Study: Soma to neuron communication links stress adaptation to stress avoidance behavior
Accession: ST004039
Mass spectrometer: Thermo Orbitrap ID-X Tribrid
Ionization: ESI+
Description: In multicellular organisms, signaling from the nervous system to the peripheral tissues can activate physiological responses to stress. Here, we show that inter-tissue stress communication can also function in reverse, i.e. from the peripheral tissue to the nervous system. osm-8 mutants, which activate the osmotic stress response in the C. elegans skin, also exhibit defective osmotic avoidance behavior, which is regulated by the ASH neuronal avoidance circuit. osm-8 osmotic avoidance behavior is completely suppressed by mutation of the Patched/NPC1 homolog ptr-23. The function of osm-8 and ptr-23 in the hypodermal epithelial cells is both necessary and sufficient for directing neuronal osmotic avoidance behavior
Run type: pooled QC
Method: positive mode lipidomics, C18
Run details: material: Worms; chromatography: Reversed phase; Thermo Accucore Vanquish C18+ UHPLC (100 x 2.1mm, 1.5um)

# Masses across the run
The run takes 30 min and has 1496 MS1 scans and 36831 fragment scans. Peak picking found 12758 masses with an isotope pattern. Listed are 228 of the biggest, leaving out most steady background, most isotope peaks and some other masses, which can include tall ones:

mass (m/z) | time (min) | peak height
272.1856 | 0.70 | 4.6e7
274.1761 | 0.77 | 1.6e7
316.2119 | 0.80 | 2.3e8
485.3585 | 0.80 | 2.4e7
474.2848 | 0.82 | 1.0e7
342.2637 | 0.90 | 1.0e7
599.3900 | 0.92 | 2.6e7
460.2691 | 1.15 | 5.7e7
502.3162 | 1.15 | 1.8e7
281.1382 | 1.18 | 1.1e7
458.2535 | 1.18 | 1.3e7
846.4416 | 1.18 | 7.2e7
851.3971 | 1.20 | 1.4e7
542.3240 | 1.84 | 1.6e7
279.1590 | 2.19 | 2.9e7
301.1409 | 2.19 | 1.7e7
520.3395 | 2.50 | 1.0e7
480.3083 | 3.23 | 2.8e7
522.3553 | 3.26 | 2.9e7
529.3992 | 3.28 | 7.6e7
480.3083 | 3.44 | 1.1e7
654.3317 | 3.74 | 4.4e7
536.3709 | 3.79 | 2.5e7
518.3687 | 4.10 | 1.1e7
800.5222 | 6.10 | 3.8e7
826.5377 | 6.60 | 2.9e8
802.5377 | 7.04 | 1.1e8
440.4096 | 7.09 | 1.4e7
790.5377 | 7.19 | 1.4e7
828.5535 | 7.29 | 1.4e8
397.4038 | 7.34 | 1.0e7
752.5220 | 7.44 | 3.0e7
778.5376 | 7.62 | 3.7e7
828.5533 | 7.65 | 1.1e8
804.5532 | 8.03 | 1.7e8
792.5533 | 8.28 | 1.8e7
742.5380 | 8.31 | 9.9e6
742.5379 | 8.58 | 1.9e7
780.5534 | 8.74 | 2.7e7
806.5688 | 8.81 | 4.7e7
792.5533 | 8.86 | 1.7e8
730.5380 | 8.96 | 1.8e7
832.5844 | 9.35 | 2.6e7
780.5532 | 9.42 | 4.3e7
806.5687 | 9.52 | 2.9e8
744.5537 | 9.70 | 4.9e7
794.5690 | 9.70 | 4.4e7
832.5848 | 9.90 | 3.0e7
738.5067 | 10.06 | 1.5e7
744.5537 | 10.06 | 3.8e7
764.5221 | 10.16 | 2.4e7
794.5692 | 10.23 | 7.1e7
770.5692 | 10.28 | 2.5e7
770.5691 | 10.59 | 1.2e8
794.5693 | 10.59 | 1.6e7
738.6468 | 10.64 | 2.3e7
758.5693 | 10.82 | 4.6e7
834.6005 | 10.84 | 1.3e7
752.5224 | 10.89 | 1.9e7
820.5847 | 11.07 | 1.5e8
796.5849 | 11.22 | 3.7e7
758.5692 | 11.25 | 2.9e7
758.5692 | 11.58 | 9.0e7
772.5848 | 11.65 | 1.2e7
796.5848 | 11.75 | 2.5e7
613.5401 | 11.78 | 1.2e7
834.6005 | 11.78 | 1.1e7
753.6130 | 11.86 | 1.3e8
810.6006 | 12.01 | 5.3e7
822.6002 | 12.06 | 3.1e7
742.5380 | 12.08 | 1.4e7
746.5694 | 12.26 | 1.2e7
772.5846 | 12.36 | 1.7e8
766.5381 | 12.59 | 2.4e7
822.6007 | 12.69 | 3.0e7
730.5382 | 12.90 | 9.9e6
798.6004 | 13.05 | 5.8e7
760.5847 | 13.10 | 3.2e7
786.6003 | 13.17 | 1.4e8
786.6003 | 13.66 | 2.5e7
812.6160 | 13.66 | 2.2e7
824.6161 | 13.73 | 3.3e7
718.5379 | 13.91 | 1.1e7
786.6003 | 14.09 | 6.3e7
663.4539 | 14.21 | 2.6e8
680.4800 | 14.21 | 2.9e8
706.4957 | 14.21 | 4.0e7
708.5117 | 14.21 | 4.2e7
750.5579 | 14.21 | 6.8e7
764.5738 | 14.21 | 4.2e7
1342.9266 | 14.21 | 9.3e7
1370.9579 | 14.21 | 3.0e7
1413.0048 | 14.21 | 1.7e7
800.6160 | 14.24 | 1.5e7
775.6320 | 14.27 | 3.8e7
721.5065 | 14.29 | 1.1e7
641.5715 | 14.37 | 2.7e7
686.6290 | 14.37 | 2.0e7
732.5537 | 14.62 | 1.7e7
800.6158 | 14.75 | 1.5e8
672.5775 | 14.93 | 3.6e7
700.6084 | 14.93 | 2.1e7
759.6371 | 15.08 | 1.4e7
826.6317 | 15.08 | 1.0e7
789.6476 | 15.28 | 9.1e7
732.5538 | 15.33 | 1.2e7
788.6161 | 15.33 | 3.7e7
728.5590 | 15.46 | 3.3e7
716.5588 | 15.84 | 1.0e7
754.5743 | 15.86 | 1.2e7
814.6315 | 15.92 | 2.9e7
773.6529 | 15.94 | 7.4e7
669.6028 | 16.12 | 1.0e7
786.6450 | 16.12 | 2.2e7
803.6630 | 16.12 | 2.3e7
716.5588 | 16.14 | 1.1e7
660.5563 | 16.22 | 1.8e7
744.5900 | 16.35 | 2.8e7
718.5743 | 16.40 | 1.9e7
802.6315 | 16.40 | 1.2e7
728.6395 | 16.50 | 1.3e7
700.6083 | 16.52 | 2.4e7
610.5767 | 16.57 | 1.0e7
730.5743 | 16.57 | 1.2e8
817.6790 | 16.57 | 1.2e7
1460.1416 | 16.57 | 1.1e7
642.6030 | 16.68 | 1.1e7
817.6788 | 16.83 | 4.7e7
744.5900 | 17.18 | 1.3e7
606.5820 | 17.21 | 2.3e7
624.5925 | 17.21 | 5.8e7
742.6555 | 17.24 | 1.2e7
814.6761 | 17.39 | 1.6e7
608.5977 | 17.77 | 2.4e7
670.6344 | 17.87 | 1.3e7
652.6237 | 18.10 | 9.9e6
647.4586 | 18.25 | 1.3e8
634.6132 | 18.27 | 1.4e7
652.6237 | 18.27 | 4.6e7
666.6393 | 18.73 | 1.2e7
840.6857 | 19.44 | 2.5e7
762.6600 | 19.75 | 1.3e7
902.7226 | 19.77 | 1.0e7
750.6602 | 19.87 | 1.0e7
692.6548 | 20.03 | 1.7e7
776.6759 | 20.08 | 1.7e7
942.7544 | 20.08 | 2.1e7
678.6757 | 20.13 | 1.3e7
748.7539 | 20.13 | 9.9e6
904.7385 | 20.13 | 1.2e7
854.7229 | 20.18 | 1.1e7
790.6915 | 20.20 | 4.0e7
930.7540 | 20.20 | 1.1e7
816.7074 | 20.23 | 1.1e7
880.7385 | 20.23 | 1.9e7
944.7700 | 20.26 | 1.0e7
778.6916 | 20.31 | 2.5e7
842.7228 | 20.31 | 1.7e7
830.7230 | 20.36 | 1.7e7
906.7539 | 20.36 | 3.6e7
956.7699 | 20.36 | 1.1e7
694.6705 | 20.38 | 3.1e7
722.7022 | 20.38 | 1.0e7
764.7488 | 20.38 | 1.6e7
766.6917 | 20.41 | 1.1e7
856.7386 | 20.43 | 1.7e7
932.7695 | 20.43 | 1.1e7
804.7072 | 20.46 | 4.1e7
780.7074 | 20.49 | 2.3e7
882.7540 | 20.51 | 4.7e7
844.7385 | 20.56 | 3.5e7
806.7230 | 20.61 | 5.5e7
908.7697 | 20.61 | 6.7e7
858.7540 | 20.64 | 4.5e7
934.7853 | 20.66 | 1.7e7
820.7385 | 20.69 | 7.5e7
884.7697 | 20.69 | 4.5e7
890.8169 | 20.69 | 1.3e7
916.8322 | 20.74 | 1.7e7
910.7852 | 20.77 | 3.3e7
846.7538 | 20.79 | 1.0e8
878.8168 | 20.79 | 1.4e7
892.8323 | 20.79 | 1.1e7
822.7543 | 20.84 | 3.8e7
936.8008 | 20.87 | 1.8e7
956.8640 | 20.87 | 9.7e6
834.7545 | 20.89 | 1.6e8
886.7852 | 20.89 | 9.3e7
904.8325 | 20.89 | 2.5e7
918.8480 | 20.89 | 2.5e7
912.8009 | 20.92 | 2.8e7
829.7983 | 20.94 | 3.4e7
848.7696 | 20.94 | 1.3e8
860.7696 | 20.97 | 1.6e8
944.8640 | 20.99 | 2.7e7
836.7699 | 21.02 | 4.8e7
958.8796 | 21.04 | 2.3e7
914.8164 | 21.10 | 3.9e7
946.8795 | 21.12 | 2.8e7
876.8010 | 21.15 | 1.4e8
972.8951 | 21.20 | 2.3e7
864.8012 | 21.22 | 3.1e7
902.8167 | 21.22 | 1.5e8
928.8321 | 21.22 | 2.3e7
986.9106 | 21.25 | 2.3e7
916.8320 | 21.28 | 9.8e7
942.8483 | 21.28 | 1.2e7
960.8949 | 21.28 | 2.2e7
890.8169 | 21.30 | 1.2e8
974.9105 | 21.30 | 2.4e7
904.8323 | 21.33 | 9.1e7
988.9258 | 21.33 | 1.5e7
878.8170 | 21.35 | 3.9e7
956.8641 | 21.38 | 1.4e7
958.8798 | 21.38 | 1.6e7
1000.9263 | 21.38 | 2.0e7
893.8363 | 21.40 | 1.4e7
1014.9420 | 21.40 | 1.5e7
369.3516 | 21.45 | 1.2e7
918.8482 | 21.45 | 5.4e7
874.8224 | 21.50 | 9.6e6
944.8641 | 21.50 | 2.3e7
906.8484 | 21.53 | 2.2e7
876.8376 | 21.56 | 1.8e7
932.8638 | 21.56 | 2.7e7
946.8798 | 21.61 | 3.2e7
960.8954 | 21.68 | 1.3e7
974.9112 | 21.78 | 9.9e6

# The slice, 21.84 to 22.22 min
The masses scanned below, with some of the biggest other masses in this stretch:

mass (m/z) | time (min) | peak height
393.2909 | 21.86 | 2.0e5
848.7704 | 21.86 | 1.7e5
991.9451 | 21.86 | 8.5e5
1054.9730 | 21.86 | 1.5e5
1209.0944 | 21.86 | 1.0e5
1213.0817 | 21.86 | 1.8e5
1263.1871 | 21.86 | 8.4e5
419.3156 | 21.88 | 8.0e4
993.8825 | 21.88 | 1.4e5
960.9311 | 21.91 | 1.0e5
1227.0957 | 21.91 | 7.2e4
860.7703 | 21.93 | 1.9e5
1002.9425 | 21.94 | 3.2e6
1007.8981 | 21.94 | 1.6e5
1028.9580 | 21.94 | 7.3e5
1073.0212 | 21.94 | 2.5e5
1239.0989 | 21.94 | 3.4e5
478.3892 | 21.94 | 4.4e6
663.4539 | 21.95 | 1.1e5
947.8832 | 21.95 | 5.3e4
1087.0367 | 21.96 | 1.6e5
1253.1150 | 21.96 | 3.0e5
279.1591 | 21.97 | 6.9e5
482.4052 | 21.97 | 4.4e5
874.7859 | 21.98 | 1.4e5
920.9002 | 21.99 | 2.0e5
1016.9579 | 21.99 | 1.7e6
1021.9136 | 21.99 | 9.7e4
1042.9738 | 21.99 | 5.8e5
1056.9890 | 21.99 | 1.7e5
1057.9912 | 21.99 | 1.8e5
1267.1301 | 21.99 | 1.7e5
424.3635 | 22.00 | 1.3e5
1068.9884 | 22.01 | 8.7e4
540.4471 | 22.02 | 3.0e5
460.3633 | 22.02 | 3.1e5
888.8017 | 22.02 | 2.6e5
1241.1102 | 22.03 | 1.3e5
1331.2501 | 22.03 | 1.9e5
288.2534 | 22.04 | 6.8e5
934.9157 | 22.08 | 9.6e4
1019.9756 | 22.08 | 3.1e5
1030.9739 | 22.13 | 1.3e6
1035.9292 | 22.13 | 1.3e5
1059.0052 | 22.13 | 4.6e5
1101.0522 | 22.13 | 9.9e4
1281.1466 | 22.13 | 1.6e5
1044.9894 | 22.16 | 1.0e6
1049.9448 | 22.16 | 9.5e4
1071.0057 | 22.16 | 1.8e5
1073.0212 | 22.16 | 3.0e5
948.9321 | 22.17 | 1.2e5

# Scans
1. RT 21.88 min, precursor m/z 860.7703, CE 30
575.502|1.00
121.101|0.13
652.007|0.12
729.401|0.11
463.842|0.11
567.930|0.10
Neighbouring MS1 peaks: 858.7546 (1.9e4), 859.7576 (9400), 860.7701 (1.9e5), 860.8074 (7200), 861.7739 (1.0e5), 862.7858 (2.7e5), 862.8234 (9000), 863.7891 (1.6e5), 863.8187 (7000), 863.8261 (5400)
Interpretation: [M+NH4]+ of TG 51:3, C54H98O6 (rule-based lipid annotation). Sum composition; the individual chains are not resolved.
Peaks:
  575.502: C37H67O4+
  121.101: C9H13+

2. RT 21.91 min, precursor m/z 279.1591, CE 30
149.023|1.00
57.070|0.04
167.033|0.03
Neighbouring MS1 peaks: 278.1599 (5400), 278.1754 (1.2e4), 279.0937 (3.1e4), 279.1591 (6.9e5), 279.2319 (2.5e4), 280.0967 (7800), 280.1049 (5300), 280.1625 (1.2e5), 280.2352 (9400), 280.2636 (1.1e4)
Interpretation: Ion formula C16H23O4+; adduct and structure open.
Peaks:
  149.023: C8H5O3+
  57.070: C4H9+

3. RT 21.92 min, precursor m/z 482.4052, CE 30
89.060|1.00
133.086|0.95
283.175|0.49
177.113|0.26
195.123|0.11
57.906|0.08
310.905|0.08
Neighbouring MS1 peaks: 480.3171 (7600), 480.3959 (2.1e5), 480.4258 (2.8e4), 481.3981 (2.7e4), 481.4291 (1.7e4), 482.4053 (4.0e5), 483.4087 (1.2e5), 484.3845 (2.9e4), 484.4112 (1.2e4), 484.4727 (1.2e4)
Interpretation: Ion C25H56NO7+, likely [M+NH4]+ of C25H52O7; structure open.
Peaks:
  283.175: C12H27O7+
  195.123: C8H19O5+
Ranked candidates for C25H52O7 [M+NH4]+:
  CCCCCCCCCCCCCOCCOCCOCCOCCOCCOCCO (28%)
  CCCCCCCCCCCC(C)OCCOCCOCCOCCOCCOCCO (in silico) (6%)
  other (66%)

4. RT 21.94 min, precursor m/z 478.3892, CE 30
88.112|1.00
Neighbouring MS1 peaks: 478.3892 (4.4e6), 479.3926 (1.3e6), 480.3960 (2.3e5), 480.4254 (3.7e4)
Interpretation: Ion formula C29H52NO4+; adduct and structure open. Class: Steroids and steroid derivatives.
Peaks:
  88.112: C5H14N+

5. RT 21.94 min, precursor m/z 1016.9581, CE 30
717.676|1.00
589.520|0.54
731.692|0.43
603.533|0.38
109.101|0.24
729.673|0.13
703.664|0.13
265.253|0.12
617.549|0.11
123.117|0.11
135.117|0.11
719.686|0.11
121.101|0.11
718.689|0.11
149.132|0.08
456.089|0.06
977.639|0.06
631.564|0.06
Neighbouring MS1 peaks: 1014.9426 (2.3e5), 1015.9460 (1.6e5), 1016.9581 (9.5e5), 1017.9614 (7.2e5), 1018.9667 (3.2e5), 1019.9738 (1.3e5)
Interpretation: Lipid: TG 62:2 (C65H122O6, [M+NH4]+).
Peaks:
  729.673: C48H89O4+
  717.676: C47H89O4+
  631.564: C41H75O4+
  617.549: C40H73O4+
  603.533: C39H71O4+
  149.132: C11H17+
  135.117: C10H15+
  123.117: C9H15+
  121.101: C9H13+
  109.101: C8H13+

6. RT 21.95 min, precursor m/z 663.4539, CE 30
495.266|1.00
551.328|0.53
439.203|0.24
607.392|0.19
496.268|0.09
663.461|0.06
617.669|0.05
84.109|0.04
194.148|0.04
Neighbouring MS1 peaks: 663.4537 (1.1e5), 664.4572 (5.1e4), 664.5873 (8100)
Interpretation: Likely Tris(2,4-di-tert-butylphenyl)phosphate, CC(C)(C)c1ccc(OP(=O)(Oc2ccc(C(C)(C)C)cc2C(C)(C)C)Oc2ccc(C(C)(C)C)cc2C(C)(C)C)c(C(C)(C)C)c1 (C42H63O4P, [M+H]+). Class: Organic phosphoric acids and derivatives.
Peaks:
  551.328: C34H48O4P+
  495.266: C30H40O4P+
  439.203: C26H32O4P+
Ranked candidates for C42H63O4P [M+H]+:
  Tris(2,4-di-tert-butylphenyl)phosphate, CC(C)(C)c1ccc(OP(=O)(Oc2ccc(C(C)(C)C)cc2C(C)(C)C)Oc2ccc(C(C)(C)C)cc2C(C)(C)C)c(C(C)(C)C)c1 (81%)
  other (19%)

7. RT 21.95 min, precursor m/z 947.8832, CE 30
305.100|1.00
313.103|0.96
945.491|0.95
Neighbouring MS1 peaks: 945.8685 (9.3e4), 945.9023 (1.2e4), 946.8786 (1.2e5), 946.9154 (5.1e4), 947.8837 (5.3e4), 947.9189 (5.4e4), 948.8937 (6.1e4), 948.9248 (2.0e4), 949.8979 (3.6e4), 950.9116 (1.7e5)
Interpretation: Ion formula probably C60H116NO6+. What was isolated is the M+1 isotope of that ion. The spectrum may be mixed.

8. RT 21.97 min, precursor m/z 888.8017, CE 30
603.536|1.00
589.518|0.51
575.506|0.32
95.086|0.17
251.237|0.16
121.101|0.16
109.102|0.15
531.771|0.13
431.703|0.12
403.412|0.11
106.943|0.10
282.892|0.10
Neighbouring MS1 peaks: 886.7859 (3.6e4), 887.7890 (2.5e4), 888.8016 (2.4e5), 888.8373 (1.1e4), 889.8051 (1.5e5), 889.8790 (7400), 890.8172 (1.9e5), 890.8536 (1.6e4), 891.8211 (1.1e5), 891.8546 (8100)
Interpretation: triacylglycerol; TG 53:3; C56H102O6; [M+NH4]+. Sum composition; the individual chains are not resolved.
Peaks:
  589.518: C38H69O4+
  251.237: C17H31O+
  121.101: C9H13+
  109.102: C8H13+
  95.086: C7H11+

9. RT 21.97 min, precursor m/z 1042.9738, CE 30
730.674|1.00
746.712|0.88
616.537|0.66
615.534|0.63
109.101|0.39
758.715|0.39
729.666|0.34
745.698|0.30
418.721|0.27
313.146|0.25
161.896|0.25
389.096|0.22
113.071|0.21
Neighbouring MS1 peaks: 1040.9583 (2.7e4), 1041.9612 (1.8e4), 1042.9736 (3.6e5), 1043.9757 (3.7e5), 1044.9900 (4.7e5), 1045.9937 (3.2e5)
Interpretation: Ion formula C67H128NO6+; adduct and structure open.

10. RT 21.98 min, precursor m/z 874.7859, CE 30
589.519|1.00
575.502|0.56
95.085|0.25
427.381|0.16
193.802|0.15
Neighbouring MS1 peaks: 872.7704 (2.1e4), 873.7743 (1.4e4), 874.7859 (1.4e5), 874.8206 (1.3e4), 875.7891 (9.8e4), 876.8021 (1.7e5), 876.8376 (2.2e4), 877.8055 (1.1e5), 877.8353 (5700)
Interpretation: Level 3: TG 52:3 | C55H100O6 | [M+NH4]+.
Peaks:
  589.519: C38H69O4+
  575.502: C37H67O4+
  95.085: C7H11+

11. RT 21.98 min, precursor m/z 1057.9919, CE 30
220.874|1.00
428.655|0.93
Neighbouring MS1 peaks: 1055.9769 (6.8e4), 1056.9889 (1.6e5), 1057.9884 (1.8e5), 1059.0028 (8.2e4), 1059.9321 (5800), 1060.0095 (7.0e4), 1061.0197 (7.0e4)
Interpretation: Ion formula probably C68H130NO6+. What was isolated is the M+1 isotope of that ion.

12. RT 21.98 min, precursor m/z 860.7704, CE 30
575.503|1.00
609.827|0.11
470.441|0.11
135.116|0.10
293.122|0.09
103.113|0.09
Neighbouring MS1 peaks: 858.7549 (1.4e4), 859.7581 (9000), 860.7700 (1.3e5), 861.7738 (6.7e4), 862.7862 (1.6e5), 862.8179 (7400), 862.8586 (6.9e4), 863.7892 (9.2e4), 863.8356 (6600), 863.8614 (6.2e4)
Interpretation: [M+NH4]+ of TG 51:3, C54H98O6 (rule-based lipid annotation).
Peaks:
  575.503: C37H67O4+
  135.116: C10H15+

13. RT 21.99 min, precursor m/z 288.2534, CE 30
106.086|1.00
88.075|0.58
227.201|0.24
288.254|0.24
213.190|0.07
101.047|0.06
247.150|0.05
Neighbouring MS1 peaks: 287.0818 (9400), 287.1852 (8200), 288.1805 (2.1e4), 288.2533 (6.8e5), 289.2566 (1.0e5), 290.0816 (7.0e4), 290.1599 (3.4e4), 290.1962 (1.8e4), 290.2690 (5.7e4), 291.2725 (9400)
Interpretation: Lauryl diethanolamide, CCCCCCCCCCCC(=O)N(CCO)CCO or a close isomer (C16H33NO3, [M+H]+).
Peaks:
  288.254: C16H34NO3+ (precursor)
  106.086: C4H12NO2+
  88.075: C4H10NO+
Ranked candidates for C16H33NO3 [M+H]+:
  Lauryl diethanolamide, CCCCCCCCCCCC(=O)N(CCO)CCO (16%)
  other (84%)

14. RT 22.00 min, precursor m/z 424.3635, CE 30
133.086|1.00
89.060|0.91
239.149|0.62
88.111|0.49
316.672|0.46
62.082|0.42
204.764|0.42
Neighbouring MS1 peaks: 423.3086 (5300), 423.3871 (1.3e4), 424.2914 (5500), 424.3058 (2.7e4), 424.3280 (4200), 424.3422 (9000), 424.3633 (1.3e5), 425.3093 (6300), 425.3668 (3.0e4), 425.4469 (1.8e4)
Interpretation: Ion formula C22H50NO6+; adduct and structure open.
Peaks:
  239.149: C10H23O6+

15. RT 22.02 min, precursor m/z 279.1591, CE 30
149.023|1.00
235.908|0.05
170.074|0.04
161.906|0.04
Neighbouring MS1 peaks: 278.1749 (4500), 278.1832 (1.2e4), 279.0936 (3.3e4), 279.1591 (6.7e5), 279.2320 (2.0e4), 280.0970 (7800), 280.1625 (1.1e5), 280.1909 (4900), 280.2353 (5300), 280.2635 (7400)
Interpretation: Ion formula C16H23O4+; adduct and structure open.
Peaks:
  149.023: C8H5O3+
Ranked candidates for C16H22O4 [M+H]+:
  Dibutyl phthalate, CCCCOC(=O)c1ccccc1C(=O)OCCCC (26%)
  Diisobutyl phthalate, CC(C)COC(=O)c1ccccc1C(=O)OCC(C)C (6%)
  Octyl hydrogen phthalate, CCCCCCCCOC(=O)c1ccccc1C(=O)O (5%)
  other (63%)

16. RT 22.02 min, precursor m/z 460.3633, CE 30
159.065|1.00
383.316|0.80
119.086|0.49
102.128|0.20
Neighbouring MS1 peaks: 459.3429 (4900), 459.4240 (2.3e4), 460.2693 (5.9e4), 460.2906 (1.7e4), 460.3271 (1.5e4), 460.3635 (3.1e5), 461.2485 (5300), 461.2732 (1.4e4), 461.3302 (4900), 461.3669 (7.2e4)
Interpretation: Ion formula C25H50NO6+; adduct and structure open. Class: Glycerolipids.
Peaks:
  383.316: C23H43O4+
  159.065: C7H11O4+
  119.086: C9H11+

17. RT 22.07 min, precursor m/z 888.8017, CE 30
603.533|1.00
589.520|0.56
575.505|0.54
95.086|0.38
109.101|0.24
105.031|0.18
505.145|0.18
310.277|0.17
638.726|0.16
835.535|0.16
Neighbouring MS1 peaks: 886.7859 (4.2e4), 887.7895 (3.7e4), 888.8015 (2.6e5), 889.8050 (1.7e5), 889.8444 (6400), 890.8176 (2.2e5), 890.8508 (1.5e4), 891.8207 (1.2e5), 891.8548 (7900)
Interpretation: triacylglycerol; TG 53:3; C56H102O6; [M+NH4]+. Only the total of carbons and double bonds is known.
Peaks:
  603.533: C39H71O4+
  109.101: C8H13+
  95.086: C7H11+

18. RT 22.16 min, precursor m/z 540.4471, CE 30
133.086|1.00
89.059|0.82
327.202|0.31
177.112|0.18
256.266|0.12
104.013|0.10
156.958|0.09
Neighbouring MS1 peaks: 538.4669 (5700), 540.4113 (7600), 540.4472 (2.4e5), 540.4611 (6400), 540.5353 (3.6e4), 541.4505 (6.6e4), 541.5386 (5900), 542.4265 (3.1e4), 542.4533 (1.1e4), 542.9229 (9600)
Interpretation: [M+NH4]+ of C28H58O8; a weak lead is CCCCCCCCCCCCCCOCCOCCOCCOCCOCCOCCOCCO or something close to it.

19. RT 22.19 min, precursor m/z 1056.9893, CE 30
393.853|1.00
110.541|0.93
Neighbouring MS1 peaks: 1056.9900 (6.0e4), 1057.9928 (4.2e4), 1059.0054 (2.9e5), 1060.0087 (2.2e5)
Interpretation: Ion formula probably C68H130NO6+. A better scan would help confirm this. Much of the strong signal is not assigned to this ion.

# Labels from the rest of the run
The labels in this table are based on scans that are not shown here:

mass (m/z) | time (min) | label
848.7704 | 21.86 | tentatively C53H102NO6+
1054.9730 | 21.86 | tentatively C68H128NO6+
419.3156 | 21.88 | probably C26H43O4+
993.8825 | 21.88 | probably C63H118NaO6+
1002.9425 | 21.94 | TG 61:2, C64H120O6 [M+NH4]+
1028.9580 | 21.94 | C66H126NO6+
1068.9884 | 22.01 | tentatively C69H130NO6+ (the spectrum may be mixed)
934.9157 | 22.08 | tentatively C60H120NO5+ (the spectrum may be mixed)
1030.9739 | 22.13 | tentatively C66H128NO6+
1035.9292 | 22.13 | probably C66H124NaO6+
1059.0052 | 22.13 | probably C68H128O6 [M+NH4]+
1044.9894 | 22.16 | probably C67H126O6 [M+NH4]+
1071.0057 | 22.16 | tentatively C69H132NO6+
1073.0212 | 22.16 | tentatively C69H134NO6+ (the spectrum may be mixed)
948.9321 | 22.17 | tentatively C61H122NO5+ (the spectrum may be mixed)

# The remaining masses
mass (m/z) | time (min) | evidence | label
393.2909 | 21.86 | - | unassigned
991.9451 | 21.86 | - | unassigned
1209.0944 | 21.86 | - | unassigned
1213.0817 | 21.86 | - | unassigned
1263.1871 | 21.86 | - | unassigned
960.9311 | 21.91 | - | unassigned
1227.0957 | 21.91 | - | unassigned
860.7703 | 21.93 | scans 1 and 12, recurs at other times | TG 51:3, C54H98O6 [M+NH4]+ (perhaps background, or a peak's tail)
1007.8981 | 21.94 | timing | probably [M+Na]+ of the molecule that gives 1002.9425 (TG 61:2)
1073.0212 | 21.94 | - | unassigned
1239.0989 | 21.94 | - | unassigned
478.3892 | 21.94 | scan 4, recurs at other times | C29H52NO4+ (perhaps background, or a peak's tail)
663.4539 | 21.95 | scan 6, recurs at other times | likely Tris(2,4-di-tert-butylphenyl)phosphate, C42H63O4P [M+H]+, usually a lab contaminant (perhaps background, or a peak's tail)
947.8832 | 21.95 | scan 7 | perhaps an isotope peak of C60H116NO6+
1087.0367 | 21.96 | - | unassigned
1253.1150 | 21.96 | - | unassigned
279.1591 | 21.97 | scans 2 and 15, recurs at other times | C16H23O4+ (perhaps background, or a peak's tail)
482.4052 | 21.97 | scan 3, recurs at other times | probably C25H52O7 [M+NH4]+ (perhaps background, or a peak's tail)
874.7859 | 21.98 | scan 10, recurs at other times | TG 52:3, C55H100O6 [M+NH4]+ (perhaps background, or a peak's tail)
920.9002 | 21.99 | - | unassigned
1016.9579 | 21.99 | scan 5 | TG 62:2, C65H122O6 [M+NH4]+
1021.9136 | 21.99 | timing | probably [M+Na]+ of the molecule that gives 1016.9579 (TG 62:2)
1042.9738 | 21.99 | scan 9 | probably C67H128NO6+
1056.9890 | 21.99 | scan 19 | tentatively C68H130NO6+ (the spectrum may be mixed)
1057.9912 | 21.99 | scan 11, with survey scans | probably an isotope peak of 1056.9890
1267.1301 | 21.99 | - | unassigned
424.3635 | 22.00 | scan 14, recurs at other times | C22H50NO6+ (perhaps background, or a peak's tail)
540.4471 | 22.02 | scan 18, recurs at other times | tentatively CCCCCCCCCCCCCCOCCOCCOCCOCCOCCOCCOCCO or an isomer, C28H58O8 [M+NH4]+, usually a lab contaminant (perhaps background, or a peak's tail)
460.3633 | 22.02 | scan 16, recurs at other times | C25H50NO6+ (perhaps background, or a peak's tail)
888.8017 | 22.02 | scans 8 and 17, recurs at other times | TG 53:3, C56H102O6 [M+NH4]+ (perhaps background, or a peak's tail)
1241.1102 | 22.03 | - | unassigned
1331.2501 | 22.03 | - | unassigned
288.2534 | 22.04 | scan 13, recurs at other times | Lauryl diethanolamide or an isomer, C16H33NO3 [M+H]+, usually a lab contaminant (perhaps background, or a peak's tail)
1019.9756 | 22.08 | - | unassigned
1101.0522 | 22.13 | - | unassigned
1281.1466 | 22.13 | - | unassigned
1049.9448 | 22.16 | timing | probably [M+Na]+ of the molecule that gives 1044.9894 (C67H126O6)

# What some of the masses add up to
- At 21.94 min, 2 masses probably come from one molecule, TG 61:2 (C64H120O6): 1002.9425 [M+NH4]+ and 1007.8981 [M+Na]+.
- At 21.99 min, 2 masses probably come from one molecule, TG 62:2 (C65H122O6): 1016.9579 [M+NH4]+ and 1021.9136 [M+Na]+.
- At 22.16 min, 2 masses probably come from one molecule, C67H126O6: 1044.9894 [M+NH4]+ and 1049.9448 [M+Na]+.